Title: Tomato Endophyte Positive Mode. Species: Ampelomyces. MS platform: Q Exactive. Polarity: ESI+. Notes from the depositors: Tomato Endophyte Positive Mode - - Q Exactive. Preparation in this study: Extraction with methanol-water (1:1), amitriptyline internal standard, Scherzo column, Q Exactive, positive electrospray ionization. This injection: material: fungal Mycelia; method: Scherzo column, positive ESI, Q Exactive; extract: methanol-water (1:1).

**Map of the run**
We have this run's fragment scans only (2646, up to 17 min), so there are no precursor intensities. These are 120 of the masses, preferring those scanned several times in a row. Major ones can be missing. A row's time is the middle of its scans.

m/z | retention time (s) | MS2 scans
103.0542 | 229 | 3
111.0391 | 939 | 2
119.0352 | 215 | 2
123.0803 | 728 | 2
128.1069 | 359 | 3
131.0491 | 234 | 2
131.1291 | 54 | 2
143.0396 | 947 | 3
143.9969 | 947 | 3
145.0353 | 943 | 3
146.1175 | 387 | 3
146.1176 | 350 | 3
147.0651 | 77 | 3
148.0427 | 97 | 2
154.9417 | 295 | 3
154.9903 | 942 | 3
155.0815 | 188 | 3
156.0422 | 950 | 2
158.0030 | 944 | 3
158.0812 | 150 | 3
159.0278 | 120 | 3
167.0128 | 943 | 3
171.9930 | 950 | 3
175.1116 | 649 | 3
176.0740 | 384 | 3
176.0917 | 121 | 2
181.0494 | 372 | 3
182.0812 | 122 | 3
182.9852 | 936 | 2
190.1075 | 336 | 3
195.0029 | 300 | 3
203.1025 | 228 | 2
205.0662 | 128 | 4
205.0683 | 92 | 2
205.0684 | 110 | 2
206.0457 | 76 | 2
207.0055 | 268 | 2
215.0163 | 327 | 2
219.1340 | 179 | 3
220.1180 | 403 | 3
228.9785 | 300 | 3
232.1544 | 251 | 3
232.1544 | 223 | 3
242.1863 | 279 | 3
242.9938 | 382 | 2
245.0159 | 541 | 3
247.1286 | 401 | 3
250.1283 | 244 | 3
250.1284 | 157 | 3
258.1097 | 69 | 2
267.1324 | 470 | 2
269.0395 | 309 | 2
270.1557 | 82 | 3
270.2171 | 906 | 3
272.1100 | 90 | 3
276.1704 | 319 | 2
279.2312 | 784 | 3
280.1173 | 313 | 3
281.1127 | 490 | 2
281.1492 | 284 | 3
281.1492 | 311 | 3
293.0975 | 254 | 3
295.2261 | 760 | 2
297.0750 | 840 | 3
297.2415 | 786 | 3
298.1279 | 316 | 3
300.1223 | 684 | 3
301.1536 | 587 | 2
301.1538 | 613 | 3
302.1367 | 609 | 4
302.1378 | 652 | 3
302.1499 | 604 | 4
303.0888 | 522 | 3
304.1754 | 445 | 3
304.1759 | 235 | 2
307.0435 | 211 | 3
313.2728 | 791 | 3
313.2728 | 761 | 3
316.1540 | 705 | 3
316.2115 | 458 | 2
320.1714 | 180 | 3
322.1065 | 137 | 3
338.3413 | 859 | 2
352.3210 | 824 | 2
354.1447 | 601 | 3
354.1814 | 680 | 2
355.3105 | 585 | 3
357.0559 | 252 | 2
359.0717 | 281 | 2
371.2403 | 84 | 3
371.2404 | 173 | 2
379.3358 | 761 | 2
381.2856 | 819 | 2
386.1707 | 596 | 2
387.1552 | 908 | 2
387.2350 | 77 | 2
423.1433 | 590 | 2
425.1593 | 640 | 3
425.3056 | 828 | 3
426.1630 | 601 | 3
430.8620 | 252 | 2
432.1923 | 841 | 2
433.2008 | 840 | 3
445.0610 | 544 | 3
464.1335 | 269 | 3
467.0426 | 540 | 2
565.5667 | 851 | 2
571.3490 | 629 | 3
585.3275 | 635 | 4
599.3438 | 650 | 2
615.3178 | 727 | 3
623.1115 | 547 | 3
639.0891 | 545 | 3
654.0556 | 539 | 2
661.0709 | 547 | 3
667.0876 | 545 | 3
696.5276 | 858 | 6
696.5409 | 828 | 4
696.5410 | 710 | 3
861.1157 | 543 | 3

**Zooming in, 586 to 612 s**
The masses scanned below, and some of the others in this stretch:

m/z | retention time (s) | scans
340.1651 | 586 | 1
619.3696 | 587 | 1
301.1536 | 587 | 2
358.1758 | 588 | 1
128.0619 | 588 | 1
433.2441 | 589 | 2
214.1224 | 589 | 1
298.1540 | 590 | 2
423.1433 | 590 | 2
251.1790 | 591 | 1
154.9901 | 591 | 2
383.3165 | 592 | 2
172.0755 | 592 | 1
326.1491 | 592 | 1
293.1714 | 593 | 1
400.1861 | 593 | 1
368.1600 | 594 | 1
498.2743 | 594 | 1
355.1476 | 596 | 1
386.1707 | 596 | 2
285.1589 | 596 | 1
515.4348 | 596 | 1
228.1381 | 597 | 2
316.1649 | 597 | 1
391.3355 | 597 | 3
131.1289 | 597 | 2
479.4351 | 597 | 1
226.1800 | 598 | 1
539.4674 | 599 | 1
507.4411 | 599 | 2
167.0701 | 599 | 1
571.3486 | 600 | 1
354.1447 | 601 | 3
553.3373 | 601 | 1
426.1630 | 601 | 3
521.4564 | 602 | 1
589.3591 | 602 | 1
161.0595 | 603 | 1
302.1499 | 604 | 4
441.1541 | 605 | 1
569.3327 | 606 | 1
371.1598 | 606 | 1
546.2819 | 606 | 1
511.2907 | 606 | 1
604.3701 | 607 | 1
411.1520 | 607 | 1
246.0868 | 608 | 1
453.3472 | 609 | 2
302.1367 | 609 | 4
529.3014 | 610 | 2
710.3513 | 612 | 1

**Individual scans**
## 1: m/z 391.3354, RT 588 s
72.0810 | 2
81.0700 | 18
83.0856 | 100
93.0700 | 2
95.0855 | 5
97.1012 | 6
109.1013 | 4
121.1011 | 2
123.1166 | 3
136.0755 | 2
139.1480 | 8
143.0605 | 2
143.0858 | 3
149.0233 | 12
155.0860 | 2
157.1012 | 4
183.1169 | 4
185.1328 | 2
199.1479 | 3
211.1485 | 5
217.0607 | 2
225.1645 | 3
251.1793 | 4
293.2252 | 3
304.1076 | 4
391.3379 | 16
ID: Ion formula probably C29H43+.
Peaks: m/z 81.0700 C6H9+ | m/z 83.0856 C6H11+ | m/z 95.0855 C7H11+ | m/z 97.1012 C7H13+ | m/z 139.1480 C10H19+ | m/z 157.1012 C12H13+ | m/z 211.1485 C16H19+ | m/z 391.3379 C29H43+ (precursor)

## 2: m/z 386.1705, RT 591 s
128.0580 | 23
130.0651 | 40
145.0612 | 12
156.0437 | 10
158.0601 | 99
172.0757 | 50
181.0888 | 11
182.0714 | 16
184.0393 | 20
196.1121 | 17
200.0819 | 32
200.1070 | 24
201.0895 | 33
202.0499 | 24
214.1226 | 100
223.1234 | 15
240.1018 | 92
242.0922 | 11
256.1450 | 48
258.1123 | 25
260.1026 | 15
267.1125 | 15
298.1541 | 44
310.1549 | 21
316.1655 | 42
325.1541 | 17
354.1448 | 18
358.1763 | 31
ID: Ion C20H24N3O5+, likely [M+H]+ of C20H23N3O5; structure open.
Peaks: m/z 130.0651 C9H8N+ | m/z 145.0612 C5H9N2O3+ | m/z 156.0437 C10H6NO+ | m/z 158.0601 C10H8NO+ | m/z 172.0757 C11H10NO+ | m/z 181.0888 C13H11N+• | m/z 182.0714 C11H8N3+ | m/z 184.0393 C11H6NO2+ | m/z 196.1121 C14H14N+ | m/z 200.0819 C11H10N3O+ | m/z 200.1070 C13H14NO+ | m/z 201.0895 C11H11N3O+• | m/z 202.0499 C11H8NO3+ | m/z 214.1226 C14H16NO+ | m/z 223.1234 C15H15N2+ | m/z 240.1018 C15H14NO2+ | m/z 242.0922 C13H12N3O2+ | m/z 256.1450 C15H18N3O+ | m/z 258.1123 C15H16NO3+ | m/z 260.1026 C13H14N3O3+ | m/z 267.1125 C16H15N2O2+ | m/z 298.1541 C17H20N3O2+ | m/z 310.1549 C18H20N3O2+ | m/z 316.1655 C17H22N3O3+ | m/z 325.1541 C19H21N2O3+ | m/z 354.1448 C19H20N3O4+ | m/z 358.1763 C19H24N3O4+

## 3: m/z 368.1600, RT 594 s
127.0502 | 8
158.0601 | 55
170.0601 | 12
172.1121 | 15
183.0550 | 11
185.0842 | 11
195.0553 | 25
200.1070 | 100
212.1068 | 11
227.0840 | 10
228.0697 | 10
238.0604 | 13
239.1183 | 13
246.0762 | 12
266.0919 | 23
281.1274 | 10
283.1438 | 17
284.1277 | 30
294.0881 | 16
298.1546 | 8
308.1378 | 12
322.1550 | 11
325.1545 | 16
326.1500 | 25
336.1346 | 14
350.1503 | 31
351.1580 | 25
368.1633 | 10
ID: Composition C20H22N3O4+; not identified further.
Peaks: m/z 127.0502 C5H7N2O2+ | m/z 158.0601 C10H8NO+ | m/z 170.0601 C11H8NO+ | m/z 172.1121 C12H14N+ | m/z 183.0550 C11H7N2O+ | m/z 185.0842 C12H11NO+• | m/z 195.0553 C12H7N2O+ | m/z 200.1070 C13H14NO+ | m/z 212.1068 C14H14NO+ | m/z 238.0604 C13H8N3O2+ | m/z 239.1183 C15H15N2O+ | m/z 246.0762 C13H12NO4+ | m/z 266.0919 C15H12N3O2+ | m/z 281.1274 C17H17N2O2+ | m/z 283.1438 C17H19N2O2+ | m/z 284.1277 C17H18NO3+ | m/z 294.0881 C16H12N3O3+ | m/z 298.1546 C17H20N3O2+ | m/z 322.1550 C19H20N3O2+ | m/z 325.1545 C19H21N2O3+ | m/z 326.1500 C18H20N3O3+ | m/z 336.1346 C19H18N3O3+ | m/z 350.1503 C20H20N3O3+ | m/z 351.1580 C20H21N3O3+• | m/z 368.1633 C20H22N3O4+ (precursor)

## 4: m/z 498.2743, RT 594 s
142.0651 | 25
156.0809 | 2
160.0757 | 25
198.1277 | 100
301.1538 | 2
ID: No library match. Ranked ion formulas (unconfirmed): C31H36N3O3+, score 0.35. Small ions: 142.0651 C10H8N+.

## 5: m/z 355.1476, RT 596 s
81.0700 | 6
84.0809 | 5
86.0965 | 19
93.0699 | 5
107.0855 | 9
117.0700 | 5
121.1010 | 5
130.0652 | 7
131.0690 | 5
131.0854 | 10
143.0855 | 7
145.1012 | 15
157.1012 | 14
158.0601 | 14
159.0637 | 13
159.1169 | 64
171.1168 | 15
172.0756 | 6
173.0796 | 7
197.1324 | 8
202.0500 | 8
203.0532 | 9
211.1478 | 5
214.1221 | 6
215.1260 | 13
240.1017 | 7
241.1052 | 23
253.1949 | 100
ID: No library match. No confident formula. Small ions: 171.1168 C13H15+, 159.1169 C12H15+, 157.1012 C12H13+, 145.1012 C11H13+, 143.0855 C11H11+, 131.0854 C10H11+, 130.0652 C9H8N+, 117.0700 C9H9+, 107.0855 C8H11+, 93.0699 C7H9+, 86.0965 C5H12N+, 81.0700 C6H9+.

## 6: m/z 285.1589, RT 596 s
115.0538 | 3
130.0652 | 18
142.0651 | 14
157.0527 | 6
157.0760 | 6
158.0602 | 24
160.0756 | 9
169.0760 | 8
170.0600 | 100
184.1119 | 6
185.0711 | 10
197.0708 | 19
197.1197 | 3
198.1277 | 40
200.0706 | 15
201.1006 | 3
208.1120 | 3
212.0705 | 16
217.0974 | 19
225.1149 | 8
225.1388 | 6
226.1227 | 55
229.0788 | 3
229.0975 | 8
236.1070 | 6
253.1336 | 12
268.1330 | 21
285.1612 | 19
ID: Ion formula probably C17H21N2O2+.
Peaks: m/z 130.0652 C9H8N+ | m/z 142.0651 C10H8N+ | m/z 157.0760 C10H9N2+ | m/z 158.0602 C10H8NO+ | m/z 160.0756 C10H10NO+ | m/z 169.0760 C11H9N2+ | m/z 170.0600 C11H8NO+ | m/z 184.1119 C13H14N+ | m/z 185.0711 C11H9N2O+ | m/z 197.0708 C12H9N2O+ | m/z 198.1277 C14H16N+ | m/z 200.0706 C12H10NO2+ | m/z 212.0705 C13H10NO2+ | m/z 217.0974 C12H13N2O2+ | m/z 225.1388 C15H17N2+ | m/z 226.1227 C15H16NO+ | m/z 229.0975 C13H13N2O2+ | m/z 236.1070 C16H14NO+ | m/z 253.1336 C16H17N2O+ | m/z 268.1330 C17H18NO2+ | m/z 285.1612 C17H21N2O2+ (precursor)

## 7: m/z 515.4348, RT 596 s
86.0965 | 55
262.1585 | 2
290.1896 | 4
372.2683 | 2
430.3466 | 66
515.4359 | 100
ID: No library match. Ranked ion formulas (unconfirmed): C36H55N2+, score 0.63. If C36H55N2+: fragment formulas: 430.3466 C31H44N+, 290.1896 C21H24N+, 86.0965 C5H12N+.

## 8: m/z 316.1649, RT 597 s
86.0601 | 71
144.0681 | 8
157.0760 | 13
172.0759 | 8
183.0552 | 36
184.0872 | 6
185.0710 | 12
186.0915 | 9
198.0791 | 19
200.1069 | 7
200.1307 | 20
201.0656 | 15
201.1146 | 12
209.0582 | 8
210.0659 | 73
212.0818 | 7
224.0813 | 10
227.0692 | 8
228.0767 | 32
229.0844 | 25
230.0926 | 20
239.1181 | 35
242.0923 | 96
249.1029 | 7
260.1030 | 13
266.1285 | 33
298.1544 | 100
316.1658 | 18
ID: Reads as calcium adduct ion (CaC11H29N2O4Na+).

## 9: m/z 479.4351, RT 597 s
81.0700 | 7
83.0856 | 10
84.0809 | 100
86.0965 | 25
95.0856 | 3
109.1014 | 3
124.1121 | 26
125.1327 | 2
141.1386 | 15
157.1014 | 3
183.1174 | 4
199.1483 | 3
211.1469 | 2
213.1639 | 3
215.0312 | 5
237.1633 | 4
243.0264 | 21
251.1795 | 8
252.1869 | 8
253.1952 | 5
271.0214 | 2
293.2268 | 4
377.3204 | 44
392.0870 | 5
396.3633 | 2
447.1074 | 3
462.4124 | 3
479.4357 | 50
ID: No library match. Ranked ion formulas (unconfirmed): C33H55N2+, score 0.89. The first would be C33H54N2 as [M+H]+. If C33H55N2+: fragment formulas: 377.3204 C28H41+, 253.1952 C19H25+, 251.1795 C19H23+, 237.1633 C18H21+, 141.1386 C8H17N2+, 124.1121 C8H14N+, 86.0965 C5H12N+, 84.0809 C5H10N+, 83.0856 C6H11+, 81.0700 C6H9+.

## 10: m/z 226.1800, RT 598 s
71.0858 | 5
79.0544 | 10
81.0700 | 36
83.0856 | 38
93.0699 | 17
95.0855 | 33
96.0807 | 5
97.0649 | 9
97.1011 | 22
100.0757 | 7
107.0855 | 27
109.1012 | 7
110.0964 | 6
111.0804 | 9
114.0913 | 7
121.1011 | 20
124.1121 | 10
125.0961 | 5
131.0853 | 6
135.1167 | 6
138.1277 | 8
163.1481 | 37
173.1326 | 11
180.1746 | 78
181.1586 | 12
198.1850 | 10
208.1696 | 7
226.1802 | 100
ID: Level 3: related to the [M+H-H2O]+ ion of Brassylic acid, O=C(O)CCCCCCCCCCCC(=O)O, with +HN -O (-0.9840 Da). That gives C13H24NO2+. Most simply O replaced by NH (such as acid to amide), position undetermined. The scaffold is a hypothesis.
Peaks: m/z 79.0544 C6H7+ | m/z 81.0700 C6H9+ | m/z 83.0856 C6H11+ | m/z 93.0699 C7H9+ | m/z 95.0855 C7H11+ | m/z 96.0807 C6H10N+ | m/z 97.0649 C6H9O+ | m/z 97.1011 C7H13+ | m/z 100.0757 C5H10NO+ | m/z 107.0855 C8H11+ | m/z 109.1012 C8H13+ | m/z 110.0964 C7H12N+ | m/z 111.0804 C7H11O+ | m/z 114.0913 C6H12NO+ | m/z 121.1011 C9H13+ | m/z 124.1121 C8H14N+ | m/z 125.0961 C8H13O+ | m/z 131.0853 C10H11+ | m/z 135.1167 C10H15+ | m/z 138.1277 C9H16N+ | m/z 163.1481 C12H19+ | m/z 173.1326 C13H17+ | m/z 180.1746 C12H22N+ | m/z 181.1586 C12H21O+ | m/z 208.1696 C13H22NO+ | m/z 226.1802 C13H24NO2+ (precursor)

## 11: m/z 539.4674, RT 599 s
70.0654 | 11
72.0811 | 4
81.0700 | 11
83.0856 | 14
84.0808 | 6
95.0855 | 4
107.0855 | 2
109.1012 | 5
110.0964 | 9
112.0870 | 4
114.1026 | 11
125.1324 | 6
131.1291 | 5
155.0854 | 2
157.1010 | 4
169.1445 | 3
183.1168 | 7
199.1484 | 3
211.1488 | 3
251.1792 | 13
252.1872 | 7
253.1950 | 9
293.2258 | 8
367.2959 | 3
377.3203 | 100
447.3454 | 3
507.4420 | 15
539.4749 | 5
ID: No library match. Ranked ion formulas (unconfirmed): C34H59N4O+, score 0.15. Losses from the precursor: CH4O to 507.4420. Small ions: 125.1324 C9H17+, 114.1026 C5H12N3+, 110.0964 C7H12N+, 84.0808 C5H10N+, 83.0856 C6H11+, 81.0700 C6H9+, 70.0654 C4H8N+.

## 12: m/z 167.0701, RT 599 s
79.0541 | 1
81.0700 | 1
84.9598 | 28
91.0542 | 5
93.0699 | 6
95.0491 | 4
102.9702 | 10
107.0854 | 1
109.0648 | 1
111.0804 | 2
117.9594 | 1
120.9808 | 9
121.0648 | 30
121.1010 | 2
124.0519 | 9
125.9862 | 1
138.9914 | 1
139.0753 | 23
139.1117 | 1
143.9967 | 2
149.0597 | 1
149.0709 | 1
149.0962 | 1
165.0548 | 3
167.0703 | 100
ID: Ion C9H11O3+, likely [M+H]+ of C9H10O3; structure open.
Chance of each structure for C9H10O3 [M+H]+: 4,6-Dihydroxy-2,3-dimethylbenzaldehyde, Cc1c(O)cc(O)c(C=O)c1C, p=0.10 | 2,4-Dihydroxy-3,6-dimethylbenzaldehyde, Cc1cc(O)c(C)c(O)c1C=O, p=0.08 | other, p=0.82
Peaks: m/z 91.0542 C7H7+ | m/z 93.0699 C7H9+ | m/z 95.0491 C6H7O+ | m/z 111.0804 C7H11O+ | m/z 121.0648 C8H9O+ | m/z 124.0519 C7H8O2+• | m/z 139.0753 C8H11O2+ | m/z 167.0703 C9H11O3+ (precursor)

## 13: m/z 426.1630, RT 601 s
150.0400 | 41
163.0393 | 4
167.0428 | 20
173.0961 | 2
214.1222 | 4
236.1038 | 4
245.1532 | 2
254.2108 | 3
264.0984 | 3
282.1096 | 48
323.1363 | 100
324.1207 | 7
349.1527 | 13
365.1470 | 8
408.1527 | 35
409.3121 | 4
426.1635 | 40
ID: Ion C20H25N3NaO6+, likely [M+Na]+ of C20H25N3O6; structure open.
Peaks: m/z 150.0400 C4H8NO5+ | m/z 167.0428 C5H8N2NaO3+ | m/z 323.1363 C17H20N2NaO3+ | m/z 324.1207 C17H19NNaO4+ | m/z 349.1527 C19H22N2NaO3+ | m/z 365.1470 C19H22N2NaO4+ | m/z 408.1527 C20H23N3NaO5+ | m/z 426.1635 C20H25N3NaO6+ (precursor)

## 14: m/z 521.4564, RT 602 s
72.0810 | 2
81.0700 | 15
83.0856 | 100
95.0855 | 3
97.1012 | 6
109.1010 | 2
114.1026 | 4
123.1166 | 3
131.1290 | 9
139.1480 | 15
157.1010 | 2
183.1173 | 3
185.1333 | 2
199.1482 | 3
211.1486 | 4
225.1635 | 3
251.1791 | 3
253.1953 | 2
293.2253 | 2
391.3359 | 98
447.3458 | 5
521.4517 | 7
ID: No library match. No confident formula. Small ions: 139.1480 C10H19+, 131.1290 C5H15N4+, 97.1012 C7H13+, 83.0856 C6H11+, 81.0700 C6H9+.

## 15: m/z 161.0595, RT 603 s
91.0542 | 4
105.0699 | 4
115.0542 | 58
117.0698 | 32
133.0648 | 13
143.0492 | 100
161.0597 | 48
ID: Ion C10H9O2+, likely [M+H]+ of C10H8O2; structure open.
Peaks: m/z 115.0542 C9H7+ | m/z 117.0698 C9H9+ | m/z 133.0648 C9H9O+ | m/z 143.0492 C10H7O+ | m/z 161.0597 C10H9O2+ (precursor)

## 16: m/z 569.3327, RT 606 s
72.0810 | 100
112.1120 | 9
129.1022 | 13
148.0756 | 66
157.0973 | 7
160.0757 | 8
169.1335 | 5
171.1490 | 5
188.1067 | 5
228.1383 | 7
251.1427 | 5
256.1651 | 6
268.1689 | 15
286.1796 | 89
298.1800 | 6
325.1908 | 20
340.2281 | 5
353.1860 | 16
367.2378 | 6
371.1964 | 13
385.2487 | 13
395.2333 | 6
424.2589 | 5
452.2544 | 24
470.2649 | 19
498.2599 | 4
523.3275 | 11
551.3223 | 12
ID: Ion C31H45N4O6+, likely [M+H]+ of C31H44N4O6; structure open.
Peaks: m/z 72.0810 C4H10N+ | m/z 112.1120 C7H14N+ | m/z 129.1022 C6H13N2O+ | m/z 148.0756 C9H10NO+ | m/z 157.0973 C7H13N2O2+ | m/z 160.0757 C10H10NO+ | m/z 169.1335 C9H17N2O+ | m/z 171.1490 C9H19N2O+ | m/z 188.1067 C12H14NO+ | m/z 228.1383 C15H18NO+ | m/z 251.1427 C18H19O+ | m/z 256.1651 C12H22N3O3+ | m/z 268.1689 C18H22NO+ | m/z 286.1796 C18H24NO2+ | m/z 298.1800 C19H24NO2+ | m/z 325.1908 C20H25N2O2+ | m/z 340.2281 C22H30NO2+ | m/z 353.1860 C21H25N2O3+ | m/z 367.2378 C23H31N2O2+ | m/z 371.1964 C21H27N2O4+ | m/z 385.2487 C23H33N2O3+ | m/z 395.2333 C24H31N2O3+ | m/z 424.2589 C25H34N3O3+ | m/z 452.2544 C26H34N3O4+ | m/z 470.2649 C26H36N3O5+ | m/z 498.2599 C27H36N3O6+ | m/z 523.3275 C30H43N4O4+ | m/z 551.3223 C31H43N4O5+

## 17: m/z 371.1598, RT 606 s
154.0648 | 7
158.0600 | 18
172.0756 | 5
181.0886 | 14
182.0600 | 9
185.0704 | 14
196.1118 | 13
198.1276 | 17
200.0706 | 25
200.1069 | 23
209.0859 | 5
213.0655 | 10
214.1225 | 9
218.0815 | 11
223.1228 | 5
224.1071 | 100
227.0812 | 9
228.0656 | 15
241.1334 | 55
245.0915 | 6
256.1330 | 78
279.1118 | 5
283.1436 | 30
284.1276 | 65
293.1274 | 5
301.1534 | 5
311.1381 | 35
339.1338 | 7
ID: Ion formula probably C20H23N2O5+.
Peaks: m/z 154.0648 C11H8N+ | m/z 158.0600 C10H8NO+ | m/z 172.0756 C11H10NO+ | m/z 181.0886 C13H11N+• | m/z 182.0600 C12H8NO+ | m/z 185.0704 C11H9N2O+ | m/z 196.1118 C14H14N+ | m/z 198.1276 C14H16N+ | m/z 200.0706 C12H10NO2+ | m/z 200.1069 C13H14NO+ | m/z 213.0655 C12H9N2O2+ | m/z 214.1225 C14H16NO+ | m/z 218.0815 C12H12NO3+ | m/z 223.1228 C15H15N2+ | m/z 224.1071 C15H14NO+ | m/z 227.0812 C13H11N2O2+ | m/z 228.0656 C13H10NO3+ | m/z 241.1334 C15H17N2O+ | m/z 245.0915 C13H13N2O3+ | m/z 256.1330 C16H18NO2+ | m/z 279.1118 C17H15N2O2+ | m/z 283.1436 C17H19N2O2+ | m/z 284.1276 C17H18NO3+ | m/z 293.1274 C18H17N2O2+ | m/z 301.1534 C17H21N2O3+ | m/z 311.1381 C18H19N2O3+ | m/z 339.1338 C19H19N2O4+

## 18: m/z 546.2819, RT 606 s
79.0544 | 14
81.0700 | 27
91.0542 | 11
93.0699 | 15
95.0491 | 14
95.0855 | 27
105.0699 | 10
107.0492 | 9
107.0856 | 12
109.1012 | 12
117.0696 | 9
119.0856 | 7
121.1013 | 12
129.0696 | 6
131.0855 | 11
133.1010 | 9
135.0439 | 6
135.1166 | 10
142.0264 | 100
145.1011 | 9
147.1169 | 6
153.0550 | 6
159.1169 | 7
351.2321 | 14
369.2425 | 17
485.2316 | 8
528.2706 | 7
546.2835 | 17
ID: Ion C26H45NO9P+, likely [M+H]+ of C26H44NO9P; structure open. Likely class: Organic phosphoric acids and derivatives.
Peaks: m/z 79.0544 C6H7+ | m/z 81.0700 C6H9+ | m/z 91.0542 C7H7+ | m/z 93.0699 C7H9+ | m/z 95.0491 C6H7O+ | m/z 95.0855 C7H11+ | m/z 105.0699 C8H9+ | m/z 107.0492 C7H7O+ | m/z 107.0856 C8H11+ | m/z 109.1012 C8H13+ | m/z 117.0696 C9H9+ | m/z 119.0856 C9H11+ | m/z 121.1013 C9H13+ | m/z 129.0696 C10H9+ | m/z 131.0855 C10H11+ | m/z 133.1010 C10H13+ | m/z 135.0439 C8H7O2+ | m/z 135.1166 C10H15+ | m/z 142.0264 C2H9NO4P+ | m/z 145.1011 C11H13+ | m/z 147.1169 C11H15+ | m/z 153.0550 C8H9O3+ | m/z 159.1169 C12H15+ | m/z 351.2321 C24H31O2+ | m/z 369.2425 C24H33O3+ | m/z 485.2316 C24H38O8P+ | m/z 528.2706 C26H43NO8P+ | m/z 546.2835 C26H45NO9P+ (precursor)

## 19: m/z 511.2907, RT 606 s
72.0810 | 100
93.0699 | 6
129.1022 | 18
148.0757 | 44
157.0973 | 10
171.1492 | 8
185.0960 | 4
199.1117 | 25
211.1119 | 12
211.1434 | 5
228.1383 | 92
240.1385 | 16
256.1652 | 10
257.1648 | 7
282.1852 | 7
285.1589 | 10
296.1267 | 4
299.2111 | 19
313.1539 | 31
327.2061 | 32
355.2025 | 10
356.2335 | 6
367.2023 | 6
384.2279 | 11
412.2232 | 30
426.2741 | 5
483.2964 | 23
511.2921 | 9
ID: Ion C28H39N4O5+, likely [M+H]+ of C28H38N4O5; structure open. Likely class: Carboxylic acids and derivatives.
Peaks: m/z 72.0810 C4H10N+ | m/z 93.0699 C7H9+ | m/z 129.1022 C6H13N2O+ | m/z 148.0757 C9H10NO+ | m/z 157.0973 C7H13N2O2+ | m/z 171.1492 C9H19N2O+ | m/z 185.0960 C13H13O+ | m/z 199.1117 C14H15O+ | m/z 211.1119 C15H15O+ | m/z 211.1434 C11H19N2O2+ | m/z 228.1383 C15H18NO+ | m/z 240.1385 C16H18NO+ | m/z 256.1652 C12H22N3O3+ | m/z 257.1648 C16H21N2O+ | m/z 282.1852 C19H24NO+ | m/z 285.1589 C17H21N2O2+ | m/z 299.2111 C19H27N2O+ | m/z 313.1539 C18H21N2O3+ | m/z 327.2061 C20H27N2O2+ | m/z 355.2025 C21H27N2O3+ | m/z 356.2335 C21H30N3O2+ | m/z 367.2023 C22H27N2O3+ | m/z 384.2279 C22H30N3O3+ | m/z 412.2232 C23H30N3O4+ | m/z 426.2741 C25H36N3O3+ | m/z 483.2964 C27H39N4O4+ | m/z 511.2921 C28H39N4O5+ (precursor)

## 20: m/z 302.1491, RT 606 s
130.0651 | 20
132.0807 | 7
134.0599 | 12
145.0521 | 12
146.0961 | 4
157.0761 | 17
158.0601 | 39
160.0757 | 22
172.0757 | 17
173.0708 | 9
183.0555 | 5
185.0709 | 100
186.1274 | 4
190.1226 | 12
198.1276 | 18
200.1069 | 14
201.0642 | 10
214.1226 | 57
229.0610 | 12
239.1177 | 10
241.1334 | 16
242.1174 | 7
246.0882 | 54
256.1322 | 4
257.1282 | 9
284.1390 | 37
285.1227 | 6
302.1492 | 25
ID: Ion C16H20N3O3+, likely [M+H]+ of C16H19N3O3; structure open.
Peaks: m/z 130.0651 C9H8N+ | m/z 132.0807 C9H10N+ | m/z 134.0599 C8H8NO+ | m/z 145.0521 C9H7NO+• | m/z 157.0761 C10H9N2+ | m/z 158.0601 C10H8NO+ | m/z 160.0757 C10H10NO+ | m/z 172.0757 C11H10NO+ | m/z 173.0708 C10H9N2O+ | m/z 183.0555 C11H7N2O+ | m/z 185.0709 C11H9N2O+ | m/z 186.1274 C13H16N+ | m/z 190.1226 C12H16NO+ | m/z 198.1276 C14H16N+ | m/z 200.1069 C13H14NO+ | m/z 214.1226 C14H16NO+ | m/z 229.0610 C12H9N2O3+ | m/z 239.1177 C15H15N2O+ | m/z 241.1334 C15H17N2O+ | m/z 242.1174 C15H16NO2+ | m/z 246.0882 C12H12N3O3+ | m/z 257.1282 C15H17N2O2+ | m/z 284.1390 C16H18N3O2+ | m/z 285.1227 C16H17N2O3+ | m/z 302.1492 C16H20N3O3+ (precursor)

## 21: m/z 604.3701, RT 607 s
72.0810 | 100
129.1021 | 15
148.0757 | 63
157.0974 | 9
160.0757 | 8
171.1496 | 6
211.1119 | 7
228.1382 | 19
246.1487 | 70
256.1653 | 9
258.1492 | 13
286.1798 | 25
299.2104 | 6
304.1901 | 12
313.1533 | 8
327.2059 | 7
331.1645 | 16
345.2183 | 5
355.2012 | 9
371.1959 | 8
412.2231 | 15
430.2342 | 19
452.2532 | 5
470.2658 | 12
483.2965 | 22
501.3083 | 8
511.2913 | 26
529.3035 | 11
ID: Ion formula probably C31H50N5O7+. Another ion of the same compound would help confirm this.
Peaks: m/z 72.0810 C4H10N+ | m/z 129.1021 C6H13N2O+ | m/z 148.0757 C9H10NO+ | m/z 157.0974 C7H13N2O2+ | m/z 160.0757 C10H10NO+ | m/z 171.1496 C9H19N2O+ | m/z 211.1119 C15H15O+ | m/z 228.1382 C15H18NO+ | m/z 246.1487 C15H20NO2+ | m/z 256.1653 C12H22N3O3+ | m/z 258.1492 C16H20NO2+ | m/z 286.1798 C18H24NO2+ | m/z 304.1901 C18H26NO3+ | m/z 327.2059 C20H27N2O2+ | m/z 331.1645 C18H23N2O4+ | m/z 345.2183 C20H29N2O3+ | m/z 355.2012 C21H27N2O3+ | m/z 371.1959 C21H27N2O4+ | m/z 412.2231 C23H30N3O4+ | m/z 430.2342 C23H32N3O5+ | m/z 470.2658 C26H36N3O5+ | m/z 483.2965 C27H39N4O4+ | m/z 501.3083 C27H41N4O5+ | m/z 511.2913 C28H39N4O5+

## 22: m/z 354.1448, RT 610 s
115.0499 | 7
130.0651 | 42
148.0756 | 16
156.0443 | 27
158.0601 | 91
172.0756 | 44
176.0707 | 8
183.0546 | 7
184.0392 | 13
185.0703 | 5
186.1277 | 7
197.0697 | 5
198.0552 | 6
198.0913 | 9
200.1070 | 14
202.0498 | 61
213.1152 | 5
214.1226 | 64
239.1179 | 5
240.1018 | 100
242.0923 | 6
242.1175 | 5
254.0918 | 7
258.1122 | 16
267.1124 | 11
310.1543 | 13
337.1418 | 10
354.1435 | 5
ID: Ion C19H20N3O4+, likely [M+H]+ of C19H19N3O4; structure open.
Peaks: m/z 115.0499 C4H7N2O2+ | m/z 130.0651 C9H8N+ | m/z 148.0756 C9H10NO+ | m/z 156.0443 C10H6NO+ | m/z 158.0601 C10H8NO+ | m/z 172.0756 C11H10NO+ | m/z 176.0707 C10H10NO2+ | m/z 183.0546 C11H7N2O+ | m/z 184.0392 C11H6NO2+ | m/z 185.0703 C11H9N2O+ | m/z 186.1277 C13H16N+ | m/z 198.0552 C12H8NO2+ | m/z 198.0913 C13H12NO+ | m/z 200.1070 C13H14NO+ | m/z 202.0498 C11H8NO3+ | m/z 214.1226 C14H16NO+ | m/z 239.1179 C15H15N2O+ | m/z 240.1018 C15H14NO2+ | m/z 242.0923 C13H12N3O2+ | m/z 242.1175 C15H16NO2+ | m/z 254.0918 C14H12N3O2+ | m/z 258.1122 C15H16NO3+ | m/z 267.1124 C16H15N2O2+ | m/z 310.1543 C18H20N3O2+ | m/z 354.1435 C19H20N3O4+ (precursor)

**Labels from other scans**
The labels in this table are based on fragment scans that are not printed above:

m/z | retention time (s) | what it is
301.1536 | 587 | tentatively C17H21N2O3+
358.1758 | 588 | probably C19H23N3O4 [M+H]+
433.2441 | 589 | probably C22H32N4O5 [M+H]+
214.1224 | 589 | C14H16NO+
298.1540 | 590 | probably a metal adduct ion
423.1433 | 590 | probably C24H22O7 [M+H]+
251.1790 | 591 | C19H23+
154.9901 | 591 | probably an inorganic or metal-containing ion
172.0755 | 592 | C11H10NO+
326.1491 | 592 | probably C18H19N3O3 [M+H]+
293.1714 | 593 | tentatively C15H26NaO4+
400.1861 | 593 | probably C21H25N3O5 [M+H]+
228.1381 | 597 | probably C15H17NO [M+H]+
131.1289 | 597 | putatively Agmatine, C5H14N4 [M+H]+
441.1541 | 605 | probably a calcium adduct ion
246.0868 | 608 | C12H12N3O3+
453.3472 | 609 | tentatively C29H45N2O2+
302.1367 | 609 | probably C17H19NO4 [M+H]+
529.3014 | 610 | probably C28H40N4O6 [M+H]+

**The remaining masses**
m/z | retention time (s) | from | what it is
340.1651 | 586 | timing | probably [M+H-H2O]+ of the molecule that gives 358.1758 (C19H23N3O4)
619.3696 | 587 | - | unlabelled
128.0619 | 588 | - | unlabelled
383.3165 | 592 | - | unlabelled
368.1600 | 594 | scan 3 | C20H22N3O4+
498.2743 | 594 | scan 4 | unlabelled
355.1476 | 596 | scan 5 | unlabelled
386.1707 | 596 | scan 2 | probably C20H23N3O5 [M+H]+
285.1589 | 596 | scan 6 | tentatively C17H21N2O2+
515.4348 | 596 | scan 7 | unlabelled
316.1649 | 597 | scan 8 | probably a calcium adduct ion
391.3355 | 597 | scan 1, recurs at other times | tentatively C29H43+ (perhaps background, or a peak's tail)
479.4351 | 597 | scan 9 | unlabelled
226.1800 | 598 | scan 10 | C13H24NO2+
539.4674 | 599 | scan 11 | unlabelled
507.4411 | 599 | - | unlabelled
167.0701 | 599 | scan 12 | probably C9H10O3 [M+H]+
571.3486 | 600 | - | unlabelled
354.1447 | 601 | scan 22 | probably C19H19N3O4 [M+H]+
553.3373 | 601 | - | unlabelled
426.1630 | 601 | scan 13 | probably C20H25N3O6 [M+Na]+
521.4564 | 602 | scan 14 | unlabelled
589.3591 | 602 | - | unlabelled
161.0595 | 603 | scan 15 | probably C10H8O2 [M+H]+
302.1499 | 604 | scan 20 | probably C16H19N3O3 [M+H]+
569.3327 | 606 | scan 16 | probably C31H44N4O6 [M+H]+
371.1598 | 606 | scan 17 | tentatively C20H23N2O5+
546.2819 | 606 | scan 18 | probably C26H44NO9P [M+H]+
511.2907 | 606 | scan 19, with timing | probably [M+H-H2O]+ of the molecule that gives 529.3014 (C28H40N4O6)
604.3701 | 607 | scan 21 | tentatively C31H50N5O7+
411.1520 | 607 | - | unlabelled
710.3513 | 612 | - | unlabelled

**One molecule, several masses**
- At 588 s, 2 masses probably come from one molecule, C19H23N3O4: 358.1758 [M+H]+ and 340.1651 [M+H-H2O]+.
- At 610 s, 2 masses probably come from one molecule, C28H40N4O6: 529.3014 [M+H]+ and 511.2907 [M+H-H2O]+.